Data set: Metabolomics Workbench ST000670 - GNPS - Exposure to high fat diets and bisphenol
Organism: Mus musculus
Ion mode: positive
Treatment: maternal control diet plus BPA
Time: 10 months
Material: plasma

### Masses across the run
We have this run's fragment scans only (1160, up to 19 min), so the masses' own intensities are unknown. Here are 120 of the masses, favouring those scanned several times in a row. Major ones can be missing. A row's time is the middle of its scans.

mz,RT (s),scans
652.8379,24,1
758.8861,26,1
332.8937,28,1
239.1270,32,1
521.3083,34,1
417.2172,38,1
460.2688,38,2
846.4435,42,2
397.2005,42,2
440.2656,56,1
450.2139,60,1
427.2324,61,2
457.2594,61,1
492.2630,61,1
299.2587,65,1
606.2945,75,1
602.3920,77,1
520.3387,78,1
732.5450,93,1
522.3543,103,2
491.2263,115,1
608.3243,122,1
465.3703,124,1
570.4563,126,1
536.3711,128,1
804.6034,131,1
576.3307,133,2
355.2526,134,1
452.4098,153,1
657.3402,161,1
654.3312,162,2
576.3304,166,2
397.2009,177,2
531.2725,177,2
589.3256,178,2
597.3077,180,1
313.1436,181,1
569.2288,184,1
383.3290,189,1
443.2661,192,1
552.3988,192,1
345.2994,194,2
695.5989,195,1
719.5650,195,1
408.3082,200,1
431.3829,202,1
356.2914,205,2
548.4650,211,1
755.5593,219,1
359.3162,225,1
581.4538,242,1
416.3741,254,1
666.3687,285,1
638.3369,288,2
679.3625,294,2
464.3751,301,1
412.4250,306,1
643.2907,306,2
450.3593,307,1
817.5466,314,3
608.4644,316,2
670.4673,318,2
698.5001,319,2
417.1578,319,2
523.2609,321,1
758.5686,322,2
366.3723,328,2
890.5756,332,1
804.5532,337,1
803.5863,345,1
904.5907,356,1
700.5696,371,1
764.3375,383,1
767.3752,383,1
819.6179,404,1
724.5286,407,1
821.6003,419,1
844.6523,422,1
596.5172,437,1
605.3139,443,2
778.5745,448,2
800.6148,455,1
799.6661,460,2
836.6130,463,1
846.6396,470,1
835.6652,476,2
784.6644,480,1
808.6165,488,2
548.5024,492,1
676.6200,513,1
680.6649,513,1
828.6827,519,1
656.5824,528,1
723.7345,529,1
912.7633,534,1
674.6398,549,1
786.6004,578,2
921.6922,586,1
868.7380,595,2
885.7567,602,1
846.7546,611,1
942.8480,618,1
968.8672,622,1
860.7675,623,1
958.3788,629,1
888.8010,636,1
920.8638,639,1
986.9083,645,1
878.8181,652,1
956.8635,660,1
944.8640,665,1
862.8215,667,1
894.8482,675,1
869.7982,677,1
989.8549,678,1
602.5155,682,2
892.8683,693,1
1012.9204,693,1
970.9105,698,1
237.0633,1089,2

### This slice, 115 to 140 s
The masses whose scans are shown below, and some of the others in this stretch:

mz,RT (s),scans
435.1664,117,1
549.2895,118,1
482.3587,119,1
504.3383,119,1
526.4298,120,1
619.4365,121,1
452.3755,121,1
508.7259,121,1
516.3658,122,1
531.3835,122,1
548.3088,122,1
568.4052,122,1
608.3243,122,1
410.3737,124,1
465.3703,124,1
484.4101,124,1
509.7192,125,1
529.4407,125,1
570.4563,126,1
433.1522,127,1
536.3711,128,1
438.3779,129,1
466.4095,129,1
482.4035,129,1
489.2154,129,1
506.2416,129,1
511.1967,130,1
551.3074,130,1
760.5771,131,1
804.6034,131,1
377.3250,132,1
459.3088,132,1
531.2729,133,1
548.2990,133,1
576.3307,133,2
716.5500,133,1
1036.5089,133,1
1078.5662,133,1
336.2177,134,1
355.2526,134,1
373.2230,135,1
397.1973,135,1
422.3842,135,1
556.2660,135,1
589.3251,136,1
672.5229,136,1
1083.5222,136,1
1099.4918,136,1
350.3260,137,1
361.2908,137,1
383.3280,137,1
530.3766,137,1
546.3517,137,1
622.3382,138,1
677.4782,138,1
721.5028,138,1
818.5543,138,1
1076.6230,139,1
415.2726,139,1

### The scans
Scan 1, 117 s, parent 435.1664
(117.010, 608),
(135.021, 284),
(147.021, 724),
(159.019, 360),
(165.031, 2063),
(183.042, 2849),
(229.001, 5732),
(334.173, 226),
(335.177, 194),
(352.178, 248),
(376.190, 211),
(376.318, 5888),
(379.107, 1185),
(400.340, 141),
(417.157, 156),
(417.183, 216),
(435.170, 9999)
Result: Best ion formula, uncertain: C24H29NaO4P+. Possibly formed in the source.
Fragment ions: 159.019 C4H9NaO3P+ | 229.001 C10H7NaO3P+ | 379.107 C20H21NaO4P+ | 435.170 precursor

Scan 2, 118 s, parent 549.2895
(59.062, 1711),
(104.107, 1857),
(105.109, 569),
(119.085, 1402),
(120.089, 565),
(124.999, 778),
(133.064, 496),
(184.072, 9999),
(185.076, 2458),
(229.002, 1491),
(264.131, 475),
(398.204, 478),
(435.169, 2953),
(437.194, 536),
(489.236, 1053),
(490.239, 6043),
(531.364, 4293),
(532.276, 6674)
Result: By mass alone: 119.085 C9H11+, 104.107 C5H14NO+. Possible markers: 104.107 (choline).

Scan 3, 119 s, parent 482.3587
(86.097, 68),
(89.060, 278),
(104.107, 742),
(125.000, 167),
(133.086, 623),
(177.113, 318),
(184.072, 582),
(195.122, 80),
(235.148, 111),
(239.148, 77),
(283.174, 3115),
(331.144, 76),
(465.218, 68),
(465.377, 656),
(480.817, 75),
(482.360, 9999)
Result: Best ion formula, uncertain: C24H53NO6P+.

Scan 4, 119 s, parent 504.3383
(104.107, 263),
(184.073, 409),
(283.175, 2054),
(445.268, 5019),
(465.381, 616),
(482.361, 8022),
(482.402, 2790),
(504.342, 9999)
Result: Best ion formula, uncertain: C24H52NNaO6P+.

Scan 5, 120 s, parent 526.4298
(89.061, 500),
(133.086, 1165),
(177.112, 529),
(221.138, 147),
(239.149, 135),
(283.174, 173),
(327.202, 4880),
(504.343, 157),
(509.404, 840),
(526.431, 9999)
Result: C27H60NO8+; most likely C27H56O8 as [M+NH4]+. No structure assigned. Class: Organooxygen compounds.
Fragment ions: 327.202 C14H31O8+ | 509.404 C27H57O8+ | 526.431 precursor

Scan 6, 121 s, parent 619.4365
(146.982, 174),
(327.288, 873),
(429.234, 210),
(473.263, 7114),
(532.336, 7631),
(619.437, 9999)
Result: Best ion formula, uncertain: C31H64NaO10+. Another ion of the same compound would help confirm this. Some main peaks are unassigned, so the spectrum may be mixed.

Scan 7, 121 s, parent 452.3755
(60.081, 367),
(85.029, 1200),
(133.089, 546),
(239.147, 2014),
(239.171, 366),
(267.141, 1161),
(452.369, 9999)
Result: By mass alone: 85.029 C4H5O2+, 60.081 C3H10N+. Possible markers: 85.029 (the acylcarnitine marker).

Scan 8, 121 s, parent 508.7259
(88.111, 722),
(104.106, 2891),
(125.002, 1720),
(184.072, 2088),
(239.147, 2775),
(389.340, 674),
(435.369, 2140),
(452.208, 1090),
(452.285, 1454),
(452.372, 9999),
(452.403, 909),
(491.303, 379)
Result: By mass alone: 104.106 C5H14NO+, 88.111 C5H14N+. Possible markers: 104.106 (choline).

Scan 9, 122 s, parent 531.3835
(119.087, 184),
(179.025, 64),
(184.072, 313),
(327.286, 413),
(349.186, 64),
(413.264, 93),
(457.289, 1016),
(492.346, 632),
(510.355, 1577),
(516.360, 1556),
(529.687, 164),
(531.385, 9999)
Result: Elutes with scan 5, and together they fit one molecule, C27H56O8, as [M+NH4]+ there and [M+Na]+ here. So this ion is probably C27H56NaO8+.

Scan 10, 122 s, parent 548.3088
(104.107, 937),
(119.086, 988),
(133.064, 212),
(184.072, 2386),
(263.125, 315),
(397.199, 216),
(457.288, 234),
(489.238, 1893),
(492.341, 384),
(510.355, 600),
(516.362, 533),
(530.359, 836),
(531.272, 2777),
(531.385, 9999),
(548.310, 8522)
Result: Best ion formula, uncertain: C27H42N5O7+. This spectrum alone may not be enough to confirm it.

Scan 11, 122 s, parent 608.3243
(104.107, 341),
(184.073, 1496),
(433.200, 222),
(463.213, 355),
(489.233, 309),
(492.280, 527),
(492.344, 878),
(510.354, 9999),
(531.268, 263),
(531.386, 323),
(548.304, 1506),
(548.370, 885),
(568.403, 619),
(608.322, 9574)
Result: Best ion formula, uncertain: C30H51NNaO8S+.
Fragment ions: 492.280 C27H42NO5S+ | 510.354 C30H49NNaO4+ | 608.322 precursor

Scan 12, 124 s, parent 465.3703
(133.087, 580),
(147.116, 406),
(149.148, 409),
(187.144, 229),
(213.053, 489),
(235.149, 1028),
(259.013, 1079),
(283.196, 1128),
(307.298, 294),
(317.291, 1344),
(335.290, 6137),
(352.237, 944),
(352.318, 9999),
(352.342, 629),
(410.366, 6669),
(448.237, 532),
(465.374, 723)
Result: Formula candidates: C27H49N2O4+, score 0.15.

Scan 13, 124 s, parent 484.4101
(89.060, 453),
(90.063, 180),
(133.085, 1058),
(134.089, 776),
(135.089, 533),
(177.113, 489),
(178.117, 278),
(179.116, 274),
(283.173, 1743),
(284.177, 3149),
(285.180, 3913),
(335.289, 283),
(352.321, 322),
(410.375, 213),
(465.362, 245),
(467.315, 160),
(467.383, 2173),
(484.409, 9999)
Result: Losses from the precursor: NH3 to 467.383. By mass alone: 89.060 C4H9O2+.

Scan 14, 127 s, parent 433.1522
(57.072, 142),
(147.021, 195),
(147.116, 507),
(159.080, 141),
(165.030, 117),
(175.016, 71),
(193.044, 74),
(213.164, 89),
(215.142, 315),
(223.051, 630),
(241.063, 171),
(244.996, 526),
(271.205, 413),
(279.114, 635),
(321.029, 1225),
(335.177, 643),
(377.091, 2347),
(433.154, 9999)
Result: Losses from the precursor: C4H8 to 377.091, H3PO4 to 335.177. Formula candidates: C21H26N2O6P+, score 0.19.

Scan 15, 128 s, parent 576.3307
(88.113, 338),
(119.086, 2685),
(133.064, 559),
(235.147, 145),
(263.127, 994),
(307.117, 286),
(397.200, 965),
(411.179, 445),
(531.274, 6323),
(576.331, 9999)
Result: Losses from the precursor: C2H7N to 531.274. By mass alone: 119.086 C9H11+, 88.113 C5H14N+. Formula candidates: C28H51NO9P+, score 0.14; C35H46NO6+, score 0.11.

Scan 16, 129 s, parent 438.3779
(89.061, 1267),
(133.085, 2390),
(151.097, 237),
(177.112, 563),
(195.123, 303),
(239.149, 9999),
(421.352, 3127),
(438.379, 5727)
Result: C23H52NO6+; most likely C23H48O6 as [M+NH4]+. No structure assigned.
Fragment ions: 239.149 C10H23O6+ | 421.352 C23H49O6+ | 438.379 precursor
Candidates for C23H48O6 [M+NH4]+, with the chance of each: 0.20 2-[2-[2-[2-(2-tridecoxyethoxy)ethoxy]ethoxy]ethoxy]ethanol, CCCCCCCCCCCCCOCCOCCOCCOCCOCCO | 0.08 CCCCCCCCCCCC(C)OCCOCCOCCOCCOCCO (in silico) | 0.03 CC(C)CC(C)CCCC(C)CCOCCOCCOCCOCCOCCO | 0.69 something else

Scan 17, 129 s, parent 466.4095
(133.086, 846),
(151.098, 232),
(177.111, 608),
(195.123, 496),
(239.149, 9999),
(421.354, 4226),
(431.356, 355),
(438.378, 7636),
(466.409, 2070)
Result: Losses from the precursor: C2H4 to 438.378, C2H7N to 421.354.

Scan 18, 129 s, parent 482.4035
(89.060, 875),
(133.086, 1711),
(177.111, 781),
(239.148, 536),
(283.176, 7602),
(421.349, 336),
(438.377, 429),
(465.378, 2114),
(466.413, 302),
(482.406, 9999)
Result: C25H56NO7+; most likely C25H52O7 as [M+NH4]+. No structure assigned.
Fragment ions: 239.148 C10H23O6+ | 283.176 C12H27O7+ | 421.349 C23H49O6+ | 465.378 C25H53O7+ | 482.406 precursor
Candidates for C25H52O7 [M+NH4]+, with the chance of each: 0.22 CCCCCCCCCCCCCOCCOCCOCCOCCOCCOCCO | 0.10 CCCCCCCCCCCC(C)OCCOCCOCCOCCOCCOCCO (in silico) | 0.68 something else

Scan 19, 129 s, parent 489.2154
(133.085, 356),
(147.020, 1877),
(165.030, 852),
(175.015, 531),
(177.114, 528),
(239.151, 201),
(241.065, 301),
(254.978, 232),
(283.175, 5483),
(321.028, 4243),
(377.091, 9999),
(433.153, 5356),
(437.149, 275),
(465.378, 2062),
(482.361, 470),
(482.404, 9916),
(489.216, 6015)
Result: Best ion formula, uncertain: C23H39O7P2+. Another ion of the same compound would help confirm this.
Fragment ions: 147.020 C5H8O3P+ | 165.030 C5H10O4P+ | 175.015 C6H8O4P+ | 177.114 C8H17O4+ | 321.028 C11H15O7P2+ | 377.091 C15H23O7P2+ | 433.153 C19H31O7P2+ | 489.216 precursor

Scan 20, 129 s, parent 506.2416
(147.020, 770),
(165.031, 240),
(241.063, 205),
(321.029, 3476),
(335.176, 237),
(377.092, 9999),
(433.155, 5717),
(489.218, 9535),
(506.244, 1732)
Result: C23H42NO7P2+; most likely C23H38O7P2 as [M+NH4]+. No structure assigned.
Fragment ions: 147.020 C5H8O3P+ | 321.029 C11H15O7P2+ | 377.092 C15H23O7P2+ | 433.155 C19H31O7P2+ | 489.218 C23H39O7P2+ | 506.244 precursor
Candidates for C23H38O7P2 [M+NH4]+, with the chance of each: 0.18 CC(C)(C)c1cc(C(C)(C)C)c(OP2OCC3(CO2)COP(=O)(O)OC3)c(C(C)(C)C)c1 (in silico) | 0.82 something else

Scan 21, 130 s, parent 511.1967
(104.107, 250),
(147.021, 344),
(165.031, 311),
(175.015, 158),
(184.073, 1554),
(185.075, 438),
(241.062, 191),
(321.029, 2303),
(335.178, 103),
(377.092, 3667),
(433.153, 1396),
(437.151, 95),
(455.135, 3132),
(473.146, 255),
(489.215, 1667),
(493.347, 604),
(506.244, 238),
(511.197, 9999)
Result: Comes out with scan 20, and the two masses fit one molecule, C23H38O7P2, as [M+NH4]+ there and [M+Na]+ here. Going by this scan only: Losses from the precursor: C4H8 to 455.135, C6H6 to 433.153. By mass alone: 104.107 C5H14NO+.

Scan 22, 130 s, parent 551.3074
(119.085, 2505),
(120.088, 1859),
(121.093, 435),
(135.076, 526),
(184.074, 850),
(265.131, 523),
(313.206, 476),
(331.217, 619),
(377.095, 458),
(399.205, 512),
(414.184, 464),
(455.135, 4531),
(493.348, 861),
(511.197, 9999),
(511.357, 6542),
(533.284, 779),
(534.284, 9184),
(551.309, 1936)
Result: Losses from the precursor: NH3 to 534.284. By mass alone: 119.085 C9H11+.

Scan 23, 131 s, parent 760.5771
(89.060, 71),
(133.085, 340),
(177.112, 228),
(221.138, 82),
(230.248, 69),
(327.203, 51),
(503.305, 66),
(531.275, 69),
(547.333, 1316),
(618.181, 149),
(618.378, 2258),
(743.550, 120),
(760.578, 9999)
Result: Best ion formula, uncertain: C38H82NO13+.

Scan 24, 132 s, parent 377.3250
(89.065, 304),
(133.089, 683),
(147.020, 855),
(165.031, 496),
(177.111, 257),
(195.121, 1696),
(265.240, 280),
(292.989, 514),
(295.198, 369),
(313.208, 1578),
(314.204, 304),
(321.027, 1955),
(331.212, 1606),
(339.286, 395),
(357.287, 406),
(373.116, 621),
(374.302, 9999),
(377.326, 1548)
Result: C21H45O5+; most likely C21H44O5 as [M+H]+. No structure assigned.

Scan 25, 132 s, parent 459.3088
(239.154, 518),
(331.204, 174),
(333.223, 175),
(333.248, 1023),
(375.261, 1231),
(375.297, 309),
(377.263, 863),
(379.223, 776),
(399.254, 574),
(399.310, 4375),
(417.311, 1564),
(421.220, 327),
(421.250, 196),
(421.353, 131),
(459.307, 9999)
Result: Elutes with scan 16, and the two masses fit one molecule, C23H48O6, as [M+NH4]+ there and [M+K]+ here. That would make the ion C23H48KO6+.

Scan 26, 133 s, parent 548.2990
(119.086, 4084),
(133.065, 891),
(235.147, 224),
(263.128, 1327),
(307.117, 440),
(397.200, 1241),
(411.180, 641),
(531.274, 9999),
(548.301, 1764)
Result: C33H42NO6+; most likely C33H38O6 as [M+NH4]+. No structure assigned.
Fragment ions: 119.086 C9H11+ | 133.065 C9H9O+ | 263.128 C15H19O4+ | 307.117 C16H19O6+ | 397.200 C24H29O5+ | 411.180 C24H27O6+ | 531.274 C33H39O6+ | 548.301 precursor

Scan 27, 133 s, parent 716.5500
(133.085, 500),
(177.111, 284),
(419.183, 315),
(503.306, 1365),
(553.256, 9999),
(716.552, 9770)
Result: C36H78NO12+; most likely C36H74O12 as [M+NH4]+. No structure assigned.

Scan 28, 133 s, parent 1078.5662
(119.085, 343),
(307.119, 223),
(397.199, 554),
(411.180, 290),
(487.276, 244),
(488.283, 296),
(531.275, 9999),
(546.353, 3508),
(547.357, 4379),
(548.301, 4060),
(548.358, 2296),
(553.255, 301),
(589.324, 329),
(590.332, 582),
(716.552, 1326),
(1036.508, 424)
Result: Elutes with scan 26, and together they fit one molecule, C33H38O6, as [M+NH4]+ there and [2M+NH4]+ here. That would make the ion C66H80NO12+.

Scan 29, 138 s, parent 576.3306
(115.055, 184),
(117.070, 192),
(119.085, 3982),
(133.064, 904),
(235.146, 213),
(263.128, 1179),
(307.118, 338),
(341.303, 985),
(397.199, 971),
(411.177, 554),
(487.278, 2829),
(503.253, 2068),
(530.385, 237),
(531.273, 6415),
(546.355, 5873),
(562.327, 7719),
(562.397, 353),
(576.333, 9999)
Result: Losses from the precursor: C2H7N to 531.273. By mass alone: 119.085 C9H11+.

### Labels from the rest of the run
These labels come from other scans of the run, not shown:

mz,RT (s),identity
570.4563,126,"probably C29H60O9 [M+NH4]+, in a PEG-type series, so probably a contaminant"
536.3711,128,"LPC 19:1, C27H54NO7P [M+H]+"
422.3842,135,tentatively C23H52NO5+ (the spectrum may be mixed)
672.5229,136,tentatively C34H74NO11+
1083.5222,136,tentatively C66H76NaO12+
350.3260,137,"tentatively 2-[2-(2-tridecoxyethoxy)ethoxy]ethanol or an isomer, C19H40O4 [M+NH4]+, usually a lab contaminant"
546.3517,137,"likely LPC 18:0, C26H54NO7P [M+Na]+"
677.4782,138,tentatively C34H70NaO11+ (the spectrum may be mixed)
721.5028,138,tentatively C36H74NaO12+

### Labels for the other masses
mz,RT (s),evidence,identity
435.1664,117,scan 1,tentatively C24H29NaO4P+
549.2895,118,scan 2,unassigned
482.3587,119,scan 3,tentatively C24H53NO6P+
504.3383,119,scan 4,tentatively C24H52NNaO6P+
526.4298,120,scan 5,"probably C27H56O8 [M+NH4]+, in a PEG-type series, so probably a contaminant"
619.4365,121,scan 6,tentatively C31H64NaO10+ (the spectrum may be mixed)
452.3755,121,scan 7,unassigned
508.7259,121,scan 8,unassigned
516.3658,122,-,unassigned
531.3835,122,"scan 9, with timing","probably [M+Na]+ of the molecule that gives 526.4298 (C27H56O8), in a PEG-type series, so probably a contaminant"
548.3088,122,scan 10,tentatively C27H42N5O7+
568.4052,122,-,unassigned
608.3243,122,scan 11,tentatively C30H51NNaO8S+
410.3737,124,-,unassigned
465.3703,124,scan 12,unassigned
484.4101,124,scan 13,unassigned
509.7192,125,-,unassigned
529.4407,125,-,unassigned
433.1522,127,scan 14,unassigned
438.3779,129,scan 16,"probably C23H48O6 [M+NH4]+, in a PEG-type series, so probably a contaminant"
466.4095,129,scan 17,unassigned
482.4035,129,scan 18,"probably C25H52O7 [M+NH4]+, in a PEG-type series, so probably a contaminant"
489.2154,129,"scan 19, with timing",probably [M+H]+ of the molecule that gives 506.2416 (C23H38O7P2)
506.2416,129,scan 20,probably C23H38O7P2 [M+NH4]+
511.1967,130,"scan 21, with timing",probably [M+Na]+ of the molecule that gives 506.2416 (C23H38O7P2)
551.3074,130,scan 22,unassigned
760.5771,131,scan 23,tentatively C38H82NO13+
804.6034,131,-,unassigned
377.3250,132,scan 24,probably C21H44O5 [M+H]+
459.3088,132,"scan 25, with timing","probably [M+K]+ of the molecule that gives 438.3779 (C23H48O6), in a PEG-type series, so probably a contaminant"
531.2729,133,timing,probably [M+H]+ of the molecule that gives 548.2990 (C33H38O6)
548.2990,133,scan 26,probably C33H38O6 [M+NH4]+
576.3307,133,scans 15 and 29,unassigned
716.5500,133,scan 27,probably C36H74O12 [M+NH4]+
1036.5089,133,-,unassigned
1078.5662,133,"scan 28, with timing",probably [2M+NH4]+ of the molecule that gives 548.2990 (C33H38O6)
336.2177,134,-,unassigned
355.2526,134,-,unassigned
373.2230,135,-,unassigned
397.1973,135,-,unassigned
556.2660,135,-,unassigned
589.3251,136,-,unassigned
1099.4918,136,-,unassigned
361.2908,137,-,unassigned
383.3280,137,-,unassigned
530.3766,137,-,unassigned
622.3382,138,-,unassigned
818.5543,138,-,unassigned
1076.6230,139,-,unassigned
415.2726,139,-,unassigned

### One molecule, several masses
- At 120 s, 2 masses probably come from one molecule, C27H56O8, in a PEG-type series, so probably a contaminant: 526.4298 [M+NH4]+ and 531.3835 [M+Na]+.
- At 129 s, 2 masses probably come from one molecule, C23H48O6, in a PEG-type series, so probably a contaminant: 438.3779 [M+NH4]+ and 459.3088 [M+K]+.
- At 129 s, 3 masses probably come from one molecule, C23H38O7P2: 506.2416 [M+NH4]+, 489.2154 [M+H]+ and 511.1967 [M+Na]+.
- At 133 s, 3 masses probably come from one molecule, C33H38O6: 548.2990 [M+NH4]+, 531.2729 [M+H]+ and 1078.5662 [2M+NH4]+.